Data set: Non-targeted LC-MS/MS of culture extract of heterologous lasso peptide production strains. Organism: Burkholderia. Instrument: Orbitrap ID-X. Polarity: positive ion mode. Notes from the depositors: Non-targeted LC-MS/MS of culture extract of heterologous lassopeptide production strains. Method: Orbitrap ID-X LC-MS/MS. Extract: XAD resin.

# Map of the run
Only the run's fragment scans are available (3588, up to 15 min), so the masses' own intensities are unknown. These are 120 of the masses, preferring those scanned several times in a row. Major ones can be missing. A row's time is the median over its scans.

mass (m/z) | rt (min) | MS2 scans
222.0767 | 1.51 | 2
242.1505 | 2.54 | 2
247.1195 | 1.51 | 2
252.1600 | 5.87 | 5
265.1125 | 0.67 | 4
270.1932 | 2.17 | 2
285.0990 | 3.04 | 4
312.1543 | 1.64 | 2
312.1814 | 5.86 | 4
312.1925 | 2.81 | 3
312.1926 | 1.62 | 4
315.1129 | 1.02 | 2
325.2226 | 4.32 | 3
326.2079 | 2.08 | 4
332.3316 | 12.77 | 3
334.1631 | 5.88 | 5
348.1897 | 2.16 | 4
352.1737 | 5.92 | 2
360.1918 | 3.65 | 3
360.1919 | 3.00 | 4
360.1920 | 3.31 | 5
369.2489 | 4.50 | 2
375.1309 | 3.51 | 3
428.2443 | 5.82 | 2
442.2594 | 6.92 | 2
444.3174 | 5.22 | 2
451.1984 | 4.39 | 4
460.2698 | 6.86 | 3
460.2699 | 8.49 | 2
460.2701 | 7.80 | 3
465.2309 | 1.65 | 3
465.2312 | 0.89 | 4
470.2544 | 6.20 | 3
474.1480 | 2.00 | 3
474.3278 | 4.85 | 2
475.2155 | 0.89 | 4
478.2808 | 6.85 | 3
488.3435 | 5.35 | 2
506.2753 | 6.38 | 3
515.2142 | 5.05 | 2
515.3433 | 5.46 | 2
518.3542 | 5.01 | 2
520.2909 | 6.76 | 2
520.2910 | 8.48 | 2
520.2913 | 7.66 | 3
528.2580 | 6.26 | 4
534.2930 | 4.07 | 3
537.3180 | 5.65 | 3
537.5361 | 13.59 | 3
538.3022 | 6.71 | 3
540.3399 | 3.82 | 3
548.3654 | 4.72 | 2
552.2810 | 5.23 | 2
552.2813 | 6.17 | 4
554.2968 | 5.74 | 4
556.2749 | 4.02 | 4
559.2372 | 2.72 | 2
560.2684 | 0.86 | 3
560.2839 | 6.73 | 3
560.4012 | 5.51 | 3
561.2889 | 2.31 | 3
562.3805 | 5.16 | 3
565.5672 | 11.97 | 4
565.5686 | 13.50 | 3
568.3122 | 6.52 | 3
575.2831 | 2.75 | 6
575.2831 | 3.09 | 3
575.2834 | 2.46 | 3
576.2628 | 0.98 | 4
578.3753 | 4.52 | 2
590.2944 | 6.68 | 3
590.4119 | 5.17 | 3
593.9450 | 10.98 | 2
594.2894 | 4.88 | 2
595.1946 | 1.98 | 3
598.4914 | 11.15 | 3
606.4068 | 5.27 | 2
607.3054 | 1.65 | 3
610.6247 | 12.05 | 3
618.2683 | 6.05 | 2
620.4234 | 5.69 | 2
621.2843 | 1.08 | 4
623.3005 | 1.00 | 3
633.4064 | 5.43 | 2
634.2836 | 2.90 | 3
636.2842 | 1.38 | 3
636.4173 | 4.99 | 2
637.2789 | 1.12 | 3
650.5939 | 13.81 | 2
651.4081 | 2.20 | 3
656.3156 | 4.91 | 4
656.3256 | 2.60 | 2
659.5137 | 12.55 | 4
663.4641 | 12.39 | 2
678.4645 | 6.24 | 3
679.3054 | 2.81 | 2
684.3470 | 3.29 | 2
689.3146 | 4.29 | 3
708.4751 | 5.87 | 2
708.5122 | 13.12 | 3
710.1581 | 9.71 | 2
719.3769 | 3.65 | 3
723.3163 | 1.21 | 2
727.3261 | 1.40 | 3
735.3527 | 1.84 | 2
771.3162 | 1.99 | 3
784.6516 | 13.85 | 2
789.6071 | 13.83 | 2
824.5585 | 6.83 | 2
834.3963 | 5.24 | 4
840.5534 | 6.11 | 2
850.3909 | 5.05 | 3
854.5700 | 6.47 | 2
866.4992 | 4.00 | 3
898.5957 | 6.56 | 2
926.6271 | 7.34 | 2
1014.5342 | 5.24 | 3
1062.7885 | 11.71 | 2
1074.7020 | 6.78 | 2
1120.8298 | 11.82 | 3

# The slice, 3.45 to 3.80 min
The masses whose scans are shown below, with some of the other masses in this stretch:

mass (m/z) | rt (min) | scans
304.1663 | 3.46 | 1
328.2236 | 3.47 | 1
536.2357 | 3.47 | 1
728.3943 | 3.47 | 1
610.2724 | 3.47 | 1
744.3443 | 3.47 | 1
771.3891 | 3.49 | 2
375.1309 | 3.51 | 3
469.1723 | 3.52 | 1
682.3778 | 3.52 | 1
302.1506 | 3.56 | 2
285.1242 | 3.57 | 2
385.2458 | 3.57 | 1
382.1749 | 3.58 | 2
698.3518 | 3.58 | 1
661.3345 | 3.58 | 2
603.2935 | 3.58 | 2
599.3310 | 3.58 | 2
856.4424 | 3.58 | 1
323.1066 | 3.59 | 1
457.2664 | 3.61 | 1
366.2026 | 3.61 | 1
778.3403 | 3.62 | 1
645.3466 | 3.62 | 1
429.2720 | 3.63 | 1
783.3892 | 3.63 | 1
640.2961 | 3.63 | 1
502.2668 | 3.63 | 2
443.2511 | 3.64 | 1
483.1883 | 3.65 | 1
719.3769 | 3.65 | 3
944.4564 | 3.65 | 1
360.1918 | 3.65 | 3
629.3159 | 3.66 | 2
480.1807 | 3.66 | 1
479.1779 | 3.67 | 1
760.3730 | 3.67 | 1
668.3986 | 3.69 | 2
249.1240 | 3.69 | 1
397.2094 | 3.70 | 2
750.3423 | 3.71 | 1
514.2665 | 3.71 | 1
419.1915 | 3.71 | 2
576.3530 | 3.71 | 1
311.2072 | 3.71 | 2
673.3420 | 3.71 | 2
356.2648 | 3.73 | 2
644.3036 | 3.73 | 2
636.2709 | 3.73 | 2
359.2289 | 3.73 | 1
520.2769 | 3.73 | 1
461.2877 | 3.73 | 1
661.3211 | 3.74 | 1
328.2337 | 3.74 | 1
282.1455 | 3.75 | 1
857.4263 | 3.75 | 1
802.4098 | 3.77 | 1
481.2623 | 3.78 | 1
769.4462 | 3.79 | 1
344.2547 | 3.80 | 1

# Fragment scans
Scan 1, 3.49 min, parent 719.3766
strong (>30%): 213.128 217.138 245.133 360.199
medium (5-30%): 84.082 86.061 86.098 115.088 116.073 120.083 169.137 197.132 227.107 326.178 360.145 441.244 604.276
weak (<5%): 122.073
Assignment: The ion is C38H51N6O8+.
Peak assignments: m/z 604.276 C32H38N5O7+ loss of C6H13NO; m/z 441.244 C19H33N6O6+; m/z 360.199 C15H28N4O6+•; m/z 326.178 C23H22N2+•; m/z 245.133 C19H17+; m/z 227.107 C15H15O2+; m/z 213.128 C15H17O+; m/z 197.132 C15H17+

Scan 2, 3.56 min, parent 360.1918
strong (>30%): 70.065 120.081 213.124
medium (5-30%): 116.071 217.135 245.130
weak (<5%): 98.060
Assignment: Likely Phe-Pro-Pro, NC(Cc1ccccc1)C(=O)N1CCCC1C(=O)N1CCCC1C(=O)O or a close isomer (C19H25N3O4, [M+H]+).
Peak assignments: m/z 217.135 C13H17N2O+ loss of C6H9NO3; m/z 213.124 C10H17N2O3+ loss of C9H9NO; m/z 120.081 C8H10N+; m/z 116.071 C5H10NO2+; m/z 70.065 C4H8N+

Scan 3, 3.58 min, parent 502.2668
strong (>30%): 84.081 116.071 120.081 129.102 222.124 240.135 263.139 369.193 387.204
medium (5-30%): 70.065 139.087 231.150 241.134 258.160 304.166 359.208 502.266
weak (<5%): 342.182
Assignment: C25H36N5O6+; most likely C25H35N5O6 as [M+H]+. No structure assigned.
Peak assignments: m/z 502.266 C25H36N5O6+ (precursor); m/z 387.204 C20H27N4O4+ loss of C5H9NO2; m/z 369.193 C20H25N4O3+ loss of C5H11NO3; m/z 359.208 C19H27N4O3+ loss of C6H9NO3; m/z 304.166 C16H22N3O3+ loss of C9H14N2O3; m/z 263.139 C14H19N2O3+; m/z 258.160 C15H20N3O+; m/z 241.134 C15H17N2O+; m/z 240.135 C11H18N3O3+; m/z 231.150 C14H19N2O+; m/z 222.124 C11H16N3O2+; m/z 139.087 C7H11N2O+; m/z 129.102 C6H13N2O+; m/z 120.081 C8H10N+; m/z 116.071 C5H10NO2+; m/z 84.081 C5H10N+; m/z 70.065 C4H8N+
Candidates for C25H35N5O6 [M+H]+, with the chance of each: NCCCCC(NC(=O)C1CCC(=O)N1)C(=O)NC(Cc1ccccc1)C(=O)N1CCCC1C(=O)O (in silico) 20%; not listed 80%

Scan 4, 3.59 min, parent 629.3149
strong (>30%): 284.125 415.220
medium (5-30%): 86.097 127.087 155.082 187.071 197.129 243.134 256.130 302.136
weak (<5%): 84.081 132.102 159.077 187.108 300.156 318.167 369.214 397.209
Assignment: C27H45N6O11+; most likely C27H44N6O11 as [M+H]+. No structure assigned.
Peak assignments: m/z 415.220 C18H31N4O7+; m/z 397.209 C18H29N4O6+; m/z 318.167 C13H24N3O6+; m/z 302.136 C12H20N3O6+; m/z 284.125 C12H18N3O5+; m/z 256.130 C11H18N3O4+; m/z 197.129 C10H17N2O2+; m/z 187.108 C8H15N2O3+; m/z 187.071 C7H11N2O4+; m/z 159.077 C6H11N2O3+; m/z 155.082 C7H11N2O2+; m/z 127.087 C6H11N2O+; m/z 86.097 C5H12N+

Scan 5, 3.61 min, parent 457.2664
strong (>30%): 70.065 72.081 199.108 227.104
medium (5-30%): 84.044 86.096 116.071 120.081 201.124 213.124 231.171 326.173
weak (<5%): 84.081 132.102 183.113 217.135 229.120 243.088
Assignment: C21H37N4O7+; most likely C21H36N4O7 as [M+H]+. No structure assigned.
Peak assignments: m/z 231.171 C11H23N2O3+; m/z 227.104 C10H15N2O4+; m/z 217.135 C13H17N2O+; m/z 213.124 C10H17N2O3+; m/z 201.124 C9H17N2O3+; m/z 199.108 C9H15N2O3+; m/z 183.113 C9H15N2O2+; m/z 120.081 C8H10N+; m/z 116.071 C5H10NO2+; m/z 86.096 C5H12N+; m/z 84.081 C5H10N+; m/z 84.044 C4H6NO+; m/z 72.081 C4H10N+; m/z 70.065 C4H8N+

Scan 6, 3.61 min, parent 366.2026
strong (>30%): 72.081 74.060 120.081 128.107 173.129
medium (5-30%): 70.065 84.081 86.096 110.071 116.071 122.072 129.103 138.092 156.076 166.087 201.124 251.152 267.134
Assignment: C18H28N3O5+; most likely C18H27N3O5 as [M+H]+. No structure assigned. Class: Polypeptides.
Peak assignments: m/z 267.134 C13H19N2O4+ loss of C5H9NO; m/z 201.124 C9H17N2O3+ loss of C9H11NO2; m/z 173.129 C8H17N2O2+ loss of C10H11NO3; m/z 166.087 C9H12NO2+; m/z 156.076 C6H10N3O2+; m/z 138.092 C8H12NO+; m/z 129.103 C6H13N2O+; m/z 128.107 C7H14NO+; m/z 122.072 C6H8N3+; m/z 120.081 C8H10N+; m/z 116.071 C5H10NO2+; m/z 110.071 C5H8N3+; m/z 86.096 C5H12N+; m/z 84.081 C5H10N+; m/z 74.060 C3H8NO+; m/z 72.081 C4H10N+; m/z 70.065 C4H8N+
Candidates for C18H27N3O5 [M+H]+, with the chance of each: Val-Thr-Phe, CC(C)C(N)C(=O)NC(C(=O)NC(Cc1ccccc1)C(=O)O)C(C)O 26%; Thr-Val-Phe, CC(C)C(NC(=O)C(N)C(C)O)C(=O)NC(Cc1ccccc1)C(=O)O 8%; not listed 66%

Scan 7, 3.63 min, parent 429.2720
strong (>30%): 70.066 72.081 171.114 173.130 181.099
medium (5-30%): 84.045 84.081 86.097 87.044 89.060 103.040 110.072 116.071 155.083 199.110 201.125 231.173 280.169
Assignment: C20H37N4O6+; most likely C20H36N4O6 as [M+H]+. No structure assigned.
Peak assignments: m/z 280.169 C17H20N4+•; m/z 231.173 C14H21N3+•; m/z 201.125 C12H15N3+•; m/z 199.110 C12H13N3+•; m/z 116.071 C5H10NO2+; m/z 103.040 C4H7O3+; m/z 89.060 C4H9O2+; m/z 87.044 C4H7O2+; m/z 86.097 C5H12N+; m/z 84.081 C5H10N+; m/z 84.045 C4H6NO+; m/z 72.081 C4H10N+; m/z 70.066 C4H8N+

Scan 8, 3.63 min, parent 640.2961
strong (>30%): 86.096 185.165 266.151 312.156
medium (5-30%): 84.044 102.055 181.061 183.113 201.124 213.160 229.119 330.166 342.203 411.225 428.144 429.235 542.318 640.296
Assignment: C25H47N5O12P+; most likely C25H46N5O12P as [M+H]+. No structure assigned.
Peak assignments: m/z 640.296 C25H47N5O12P+ (precursor); m/z 542.318 C25H44N5O8+ loss of H3PO4; m/z 428.144 C14H27N3O10P+; m/z 342.203 C16H28N3O5+; m/z 330.166 C14H24N3O6+; m/z 266.151 C13H20N3O3+; m/z 229.119 C10H17N2O4+; m/z 213.160 C11H21N2O2+; m/z 201.124 C9H17N2O3+; m/z 185.165 C10H21N2O+; m/z 183.113 C9H15N2O2+; m/z 181.061 C8H9N2O3+; m/z 102.055 C4H8NO2+; m/z 86.096 C5H12N+; m/z 84.044 C4H6NO+

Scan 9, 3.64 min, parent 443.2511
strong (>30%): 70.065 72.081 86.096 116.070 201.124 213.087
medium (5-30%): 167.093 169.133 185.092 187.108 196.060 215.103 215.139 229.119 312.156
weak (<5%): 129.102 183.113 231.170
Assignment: C20H35N4O7+; most likely C20H34N4O7 as [M+H]+. No structure assigned.
Peak assignments: m/z 312.156 C14H22N3O5+ loss of C6H13NO2; m/z 231.170 C11H23N2O3+; m/z 229.119 C10H17N2O4+; m/z 215.139 C10H19N2O3+; m/z 215.103 C9H15N2O4+; m/z 213.087 C9H13N2O4+; m/z 201.124 C9H17N2O3+; m/z 196.060 C9H10NO4+; m/z 187.108 C8H15N2O3+; m/z 185.092 C8H13N2O3+; m/z 169.133 C9H17N2O+; m/z 167.093 C7H11N4O+; m/z 116.070 C5H10NO2+; m/z 86.096 C5H12N+; m/z 72.081 C4H10N+; m/z 70.065 C4H8N+

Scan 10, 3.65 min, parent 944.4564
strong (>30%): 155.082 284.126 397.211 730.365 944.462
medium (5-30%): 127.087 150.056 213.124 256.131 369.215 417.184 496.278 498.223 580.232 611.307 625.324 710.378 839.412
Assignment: Low-mass fragments fit 155.082 C7H11N2O2+, 127.087 C6H11N2O+.

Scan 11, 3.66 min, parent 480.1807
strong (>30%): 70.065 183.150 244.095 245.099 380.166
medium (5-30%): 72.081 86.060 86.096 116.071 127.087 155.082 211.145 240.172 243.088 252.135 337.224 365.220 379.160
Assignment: Low-mass fragments fit 155.082 C7H11N2O2+, 127.087 C6H11N2O+, 116.071 C5H10NO2+, 86.096 C5H12N+, 86.060 C4H8NO+, 72.081 C4H10N+, 70.065 C4H8N+. Possible markers: 70.065 (proline immonium).

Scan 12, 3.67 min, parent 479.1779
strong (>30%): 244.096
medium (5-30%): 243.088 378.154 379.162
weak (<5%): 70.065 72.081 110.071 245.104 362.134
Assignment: Best ion formula, uncertain: C21H27N4O9+.
Peak assignments: m/z 379.162 C17H23N4O6+ loss of C4H4O3; m/z 378.154 C19H24NO7+ loss of C2H3N3O2; m/z 244.096 C12H12N4O2+•; m/z 243.088 C12H11N4O2+; m/z 72.081 C4H10N+; m/z 70.065 C4H8N+

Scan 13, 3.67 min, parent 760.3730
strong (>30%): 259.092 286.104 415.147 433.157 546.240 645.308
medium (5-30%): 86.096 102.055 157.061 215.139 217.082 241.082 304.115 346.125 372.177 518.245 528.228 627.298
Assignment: C32H54N7O14+; most likely C32H53N7O14 as [M+H]+. No structure assigned. Class: Carboxylic acids and derivatives.
Peak assignments: m/z 645.308 C27H45N6O12+ loss of C5H9NO2; m/z 627.298 C27H43N6O11+ loss of C5H11NO3; m/z 546.240 C22H36N5O11+; m/z 415.147 C16H23N4O9+; m/z 286.104 C11H16N3O6+; m/z 259.092 C10H15N2O6+; m/z 241.082 C10H13N2O5+; m/z 217.082 C8H13N2O5+; m/z 215.139 C10H19N2O3+; m/z 157.061 C6H9N2O3+; m/z 102.055 C4H8NO2+; m/z 86.096 C5H12N+
Candidates for C32H53N7O14 [M+H]+, with the chance of each: CCC(C)C(NC(=O)C(CCC(=O)O)NC(=O)C(CCC(=O)O)NC(=O)C(CO)NC(=O)C(N)CO)C(=O)NC(C(=O)N1CCCC1C(=O)O)C(C)C (in silico) 17%; not listed 83%

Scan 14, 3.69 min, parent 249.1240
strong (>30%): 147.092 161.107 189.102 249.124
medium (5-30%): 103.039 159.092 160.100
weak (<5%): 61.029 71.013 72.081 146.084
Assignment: C13H17N2O3+; most likely C13H16N2O3 as [M+H]+. No structure assigned. Class: Benzimidazoles.
Peak assignments: m/z 249.124 C13H17N2O3+ (precursor); m/z 189.102 C11H13N2O+ loss of C2H4O2; m/z 161.107 C10H13N2+ loss of C3H4O3; m/z 160.100 C10H12N2+•; m/z 159.092 C10H11N2+ loss of C3H6O3; m/z 147.092 C9H11N2+ loss of C4H6O3; m/z 103.039 C4H7O3+ loss of C9H10N2
Candidates for C13H16N2O3 [M+H]+, with the chance of each: COC(=O)C(O)Cn1cnc2cc(C)c(C)cc21 (in silico) 12%; not listed 88%

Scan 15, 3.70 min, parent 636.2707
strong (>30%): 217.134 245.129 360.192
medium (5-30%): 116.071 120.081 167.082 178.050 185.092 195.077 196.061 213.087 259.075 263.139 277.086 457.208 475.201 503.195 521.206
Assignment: C29H42N5O9S+; most likely C29H41N5O9S as [M+H]+. No structure assigned.
Peak assignments: m/z 521.206 C24H33N4O7S+ loss of C5H9NO2; m/z 503.195 C24H31N4O6S+ loss of C5H11NO3; m/z 457.208 C23H29N4O6+ loss of C6H13NO3S; m/z 263.139 C14H19N2O3+; m/z 245.129 C14H17N2O2+; m/z 217.134 C13H17N2O+; m/z 213.087 C9H13N2O4+; m/z 196.061 C9H10NO4+; m/z 195.077 C9H11N2O3+; m/z 185.092 C8H13N2O3+; m/z 178.050 C9H8NO3+; m/z 167.082 C8H11N2O2+; m/z 120.081 C8H10N+; m/z 116.071 C5H10NO2+
Candidates for C29H41N5O9S [M+H]+, with the chance of each: CS(=O)CCC(NC(=O)C(N)CCC(=O)O)C(=O)N1CCCC1C(=O)NC(Cc1ccccc1)C(=O)N1CCCC1C(=O)O (in silico) 22%; not listed 78%

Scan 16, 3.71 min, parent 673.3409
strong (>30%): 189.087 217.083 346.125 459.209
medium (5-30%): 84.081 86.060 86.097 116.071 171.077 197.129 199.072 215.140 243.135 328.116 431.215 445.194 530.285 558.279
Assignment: C29H49N6O12+; most likely C29H48N6O12 as [M+H]+. No structure assigned.
Peak assignments: m/z 459.209 C19H31N4O9+; m/z 445.194 C18H29N4O9+; m/z 346.125 C13H20N3O8+; m/z 215.140 C10H19N2O3+; m/z 197.129 C10H17N2O2+; m/z 189.087 C7H13N2O4+; m/z 171.077 C7H11N2O3+; m/z 116.071 C5H10NO2+; m/z 86.097 C5H12N+; m/z 86.060 C4H8NO+; m/z 84.081 C5H10N+

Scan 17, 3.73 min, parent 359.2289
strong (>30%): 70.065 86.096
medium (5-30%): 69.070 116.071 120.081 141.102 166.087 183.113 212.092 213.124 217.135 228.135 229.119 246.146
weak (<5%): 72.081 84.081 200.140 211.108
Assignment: [M+H]+ of C16H30N4O5; a weak lead is Asn-Leu-Ile, CCC(C)C(NC(=O)C(CC(C)C)NC(=O)C(N)CC(N)=O)C(=O)O or something close to it.
Peak assignments: m/z 229.119 C10H17N2O4+ loss of C6H14N2O; m/z 228.135 C10H18N3O3+ loss of C6H13NO2; m/z 213.124 C10H17N2O3+ loss of C6H14N2O2; m/z 212.092 C10H14NO4+ loss of C6H17N3O; m/z 211.108 C10H15N2O3+ loss of C6H16N2O2; m/z 200.140 C9H18N3O2+ loss of C7H13NO3; m/z 183.113 C9H15N2O2+ loss of C7H16N2O3; m/z 166.087 C9H12NO2+ loss of C7H19N3O3; m/z 141.102 C7H13N2O+; m/z 120.081 C8H10N+; m/z 116.071 C5H10NO2+; m/z 86.096 C5H12N+; m/z 84.081 C5H10N+; m/z 72.081 C4H10N+; m/z 70.065 C4H8N+; m/z 69.070 C5H9+

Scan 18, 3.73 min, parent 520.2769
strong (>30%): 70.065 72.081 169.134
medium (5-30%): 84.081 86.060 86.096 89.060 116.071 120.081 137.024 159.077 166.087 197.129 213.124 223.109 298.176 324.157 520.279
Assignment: Best ion formula, uncertain: C25H38N5O7+. A better scan would help confirm this.
Peak assignments: m/z 520.279 C25H38N5O7+ (precursor); m/z 298.176 C14H24N3O4+; m/z 213.124 C10H17N2O3+; m/z 197.129 C10H17N2O2+; m/z 169.134 C9H17N2O+; m/z 166.087 C9H12NO2+; m/z 159.077 C6H11N2O3+; m/z 137.024 C7H5O3+; m/z 120.081 C8H10N+; m/z 116.071 C5H10NO2+; m/z 86.096 C5H12N+; m/z 86.060 C4H8NO+; m/z 84.081 C5H10N+; m/z 72.081 C4H10N+; m/z 70.065 C4H8N+

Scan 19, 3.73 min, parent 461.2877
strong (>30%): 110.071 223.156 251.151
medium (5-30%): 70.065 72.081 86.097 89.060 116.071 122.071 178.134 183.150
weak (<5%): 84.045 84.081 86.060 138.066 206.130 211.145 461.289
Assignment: Low-mass fragments fit 122.071 C6H8N3+, 116.071 C5H10NO2+, 110.071 C5H8N3+, 89.060 C4H9O2+, 86.097 C5H12N+, 72.081 C4H10N+, 70.065 C4H8N+. Possible markers: 110.071 (histidine immonium), 70.065 (proline immonium). Ranked ion formulas (unconfirmed): C23H37N6O4+, score 0.13.

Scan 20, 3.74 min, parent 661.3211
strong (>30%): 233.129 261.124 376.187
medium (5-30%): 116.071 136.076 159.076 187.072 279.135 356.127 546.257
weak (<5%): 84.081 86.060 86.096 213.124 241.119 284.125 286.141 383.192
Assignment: Best ion formula, uncertain: C31H45N6O10+.
Peak assignments: m/z 546.257 C26H36N5O8+ loss of C5H9NO2; m/z 376.187 C19H26N3O5+; m/z 284.125 C12H18N3O5+; m/z 261.124 C14H17N2O3+; m/z 233.129 C13H17N2O2+; m/z 187.072 C7H11N2O4+; m/z 159.076 C6H11N2O3+; m/z 136.076 C8H10NO+; m/z 116.071 C5H10NO2+; m/z 84.081 C5H10N+

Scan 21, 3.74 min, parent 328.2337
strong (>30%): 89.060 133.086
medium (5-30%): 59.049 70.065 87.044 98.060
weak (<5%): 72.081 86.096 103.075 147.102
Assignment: C14H34NO7+; most likely C14H30O7 as [M+NH4]+. No structure assigned. Class: Organooxygen compounds.
Peak assignments: m/z 89.060 C4H9O2+; m/z 87.044 C4H7O2+; m/z 59.049 C3H7O+
Candidates for C14H30O7 [M+NH4]+, with the chance of each: CCOCCOCCOCCOCCOCCOCCO 28%; CCC(O)COCCOCCOCCOCCOCCO 3%; not listed 69%

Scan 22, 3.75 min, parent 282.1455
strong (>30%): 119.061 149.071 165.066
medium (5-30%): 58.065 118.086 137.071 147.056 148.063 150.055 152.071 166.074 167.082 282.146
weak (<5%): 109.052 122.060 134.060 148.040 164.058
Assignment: Best ion formula, uncertain: C13H20N3O4+.
Peak assignments: m/z 282.146 C13H20N3O4+ (precursor); m/z 167.082 C8H11N2O2+ loss of C5H9NO2; m/z 165.066 C8H9N2O2+ loss of C5H11NO2; m/z 152.071 C8H10NO2+ loss of C5H10N2O2; m/z 150.055 C8H8NO2+ loss of C5H12N2O2; m/z 149.071 C8H9N2O+ loss of C5H11NO3; m/z 147.056 C8H7N2O+ loss of C5H13NO3; m/z 137.071 C7H9N2O+ loss of C6H11NO3; m/z 119.061 C7H7N2+ loss of C6H13NO4; m/z 118.086 C5H12NO2+ loss of C8H8N2O2; m/z 58.065 C3H8N+

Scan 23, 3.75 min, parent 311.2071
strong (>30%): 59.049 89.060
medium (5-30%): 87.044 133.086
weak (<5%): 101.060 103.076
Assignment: Comes out with scan 21, and together they fit one molecule, C14H30O7, as [M+NH4]+ there and [M+H]+ here. That would make the ion C14H31O7+.
Peak assignments: m/z 89.060 C4H9O2+; m/z 87.044 C4H7O2+; m/z 59.049 C3H7O+
Candidates for C14H30O7 [M+H]+, with the chance of each: CC(O)COC(C)COCCOCCOCCOCCO (in silico) 8%; CC(CO)OCC(C)OCCOCCOCCOCCO (in silico) 7%; CC(O)COCCOCCOCCOCCOCC(C)O (in silico) 3%; not listed 82%

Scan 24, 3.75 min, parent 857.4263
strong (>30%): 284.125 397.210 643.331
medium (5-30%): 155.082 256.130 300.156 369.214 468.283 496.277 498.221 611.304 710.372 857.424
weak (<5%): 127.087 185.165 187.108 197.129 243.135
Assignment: C37H61N8O15+; most likely C37H60N8O15 as [M+H]+. No structure assigned.
Peak assignments: m/z 857.424 C37H61N8O15+ (precursor); m/z 498.221 C21H32N5O9+; m/z 496.277 C23H38N5O7+; m/z 468.283 C22H38N5O6+; m/z 197.129 C10H17N2O2+; m/z 155.082 C7H11N2O2+; m/z 127.087 C6H11N2O+

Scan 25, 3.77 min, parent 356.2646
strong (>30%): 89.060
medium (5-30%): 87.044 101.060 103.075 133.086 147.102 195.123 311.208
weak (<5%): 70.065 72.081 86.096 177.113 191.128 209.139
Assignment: Best ion formula, uncertain: C16H38NO7+. Class: Organooxygen compounds.
Peak assignments: m/z 209.139 C9H21O5+ loss of C7H17NO2; m/z 195.123 C8H19O5+ loss of C8H19NO2; m/z 147.102 C7H15O3+; m/z 103.075 C5H11O2+; m/z 101.060 C5H9O2+; m/z 89.060 C4H9O2+; m/z 87.044 C4H7O2+

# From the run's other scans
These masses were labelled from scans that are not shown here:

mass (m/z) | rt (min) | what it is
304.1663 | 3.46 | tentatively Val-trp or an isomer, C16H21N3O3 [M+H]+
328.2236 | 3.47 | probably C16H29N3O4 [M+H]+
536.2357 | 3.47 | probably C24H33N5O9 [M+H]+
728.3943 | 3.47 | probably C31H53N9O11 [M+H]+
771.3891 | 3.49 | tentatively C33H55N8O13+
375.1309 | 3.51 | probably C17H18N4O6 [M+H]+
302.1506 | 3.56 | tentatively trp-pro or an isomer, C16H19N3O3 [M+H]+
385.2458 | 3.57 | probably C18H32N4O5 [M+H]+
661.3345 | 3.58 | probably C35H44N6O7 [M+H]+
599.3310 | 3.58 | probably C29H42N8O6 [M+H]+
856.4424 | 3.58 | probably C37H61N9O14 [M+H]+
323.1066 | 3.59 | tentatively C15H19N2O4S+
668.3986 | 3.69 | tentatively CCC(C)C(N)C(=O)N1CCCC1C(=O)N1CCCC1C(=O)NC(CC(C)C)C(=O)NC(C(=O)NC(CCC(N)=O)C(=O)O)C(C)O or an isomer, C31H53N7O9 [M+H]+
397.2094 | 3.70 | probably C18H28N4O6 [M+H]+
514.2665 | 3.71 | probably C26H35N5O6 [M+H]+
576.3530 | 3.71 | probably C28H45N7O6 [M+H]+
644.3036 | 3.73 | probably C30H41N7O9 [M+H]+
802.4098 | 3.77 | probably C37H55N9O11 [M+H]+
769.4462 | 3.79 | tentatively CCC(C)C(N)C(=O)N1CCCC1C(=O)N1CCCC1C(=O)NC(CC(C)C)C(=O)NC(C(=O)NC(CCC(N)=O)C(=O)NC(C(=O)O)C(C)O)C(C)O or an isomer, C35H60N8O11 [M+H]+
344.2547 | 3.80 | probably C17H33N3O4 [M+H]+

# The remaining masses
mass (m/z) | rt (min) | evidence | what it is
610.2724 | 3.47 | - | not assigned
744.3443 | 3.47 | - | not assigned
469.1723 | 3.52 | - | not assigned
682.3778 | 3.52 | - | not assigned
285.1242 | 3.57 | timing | probably [M+H-NH3]+ of the molecule that gives 302.1506 (tentatively trp-pro or an isomer)
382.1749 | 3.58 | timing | probably [M+Na]+ of the molecule that gives 360.1918 (likely Phe-Pro-Pro or an isomer)
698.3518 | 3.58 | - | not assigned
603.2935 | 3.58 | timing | probably [2M+H]+ of the molecule that gives 302.1506 (tentatively trp-pro or an isomer)
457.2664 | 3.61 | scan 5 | probably C21H36N4O7 [M+H]+
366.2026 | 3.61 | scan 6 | probably C18H27N3O5 [M+H]+
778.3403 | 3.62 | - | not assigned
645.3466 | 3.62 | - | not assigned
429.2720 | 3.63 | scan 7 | probably C20H36N4O6 [M+H]+
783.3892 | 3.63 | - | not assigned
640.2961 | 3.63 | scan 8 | probably C25H46N5O12P [M+H]+
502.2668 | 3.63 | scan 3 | probably C25H35N5O6 [M+H]+
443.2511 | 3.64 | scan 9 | probably C20H34N4O7 [M+H]+
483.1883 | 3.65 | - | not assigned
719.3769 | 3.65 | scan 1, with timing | probably [2M+H]+ of the molecule that gives 360.1918 (likely Phe-Pro-Pro or an isomer)
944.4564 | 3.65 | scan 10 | not assigned
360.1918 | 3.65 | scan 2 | likely Phe-Pro-Pro or an isomer, C19H25N3O4 [M+H]+
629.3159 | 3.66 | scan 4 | probably C27H44N6O11 [M+H]+
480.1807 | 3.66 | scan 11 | not assigned
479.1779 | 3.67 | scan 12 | tentatively C21H27N4O9+
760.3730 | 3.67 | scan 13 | probably C32H53N7O14 [M+H]+
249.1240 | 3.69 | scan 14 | probably C13H16N2O3 [M+H]+
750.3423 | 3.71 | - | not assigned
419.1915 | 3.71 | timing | probably [M+Na]+ of the molecule that gives 397.2094 (C18H28N4O6)
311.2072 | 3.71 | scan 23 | probably C14H30O7 [M+H]+
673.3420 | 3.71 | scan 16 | probably C29H48N6O12 [M+H]+
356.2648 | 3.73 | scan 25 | tentatively C16H38NO7+
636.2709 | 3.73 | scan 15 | probably C29H41N5O9S [M+H]+
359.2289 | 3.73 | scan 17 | tentatively Asn-Leu-Ile or an isomer, C16H30N4O5 [M+H]+
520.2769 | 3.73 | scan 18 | tentatively C25H38N5O7+
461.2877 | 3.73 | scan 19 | not assigned
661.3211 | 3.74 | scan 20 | tentatively C31H45N6O10+
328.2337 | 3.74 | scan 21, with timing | probably [M+NH4]+ of the molecule that gives 311.2072 (C14H30O7)
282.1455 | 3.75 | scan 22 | tentatively C13H20N3O4+
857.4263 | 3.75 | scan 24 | probably C37H60N8O15 [M+H]+
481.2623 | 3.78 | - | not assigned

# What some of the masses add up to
- At 3.56 min, 3 masses probably come from one molecule, tentatively trp-pro or an isomer (C16H19N3O3): 302.1506 [M+H]+, 603.2935 [2M+H]+ and 285.1242 [M+H-NH3]+.
- At 3.65 min, 3 masses probably come from one molecule, likely Phe-Pro-Pro or an isomer (C19H25N3O4): 360.1918 [M+H]+, 382.1749 [M+Na]+ and 719.3769 [2M+H]+.
- At 3.70 min, 2 masses probably come from one molecule, C18H28N4O6: 397.2094 [M+H]+ and 419.1915 [M+Na]+.
- At 3.71 min, 2 masses probably come from one molecule, C14H30O7: 311.2072 [M+H]+ and 328.2337 [M+NH4]+.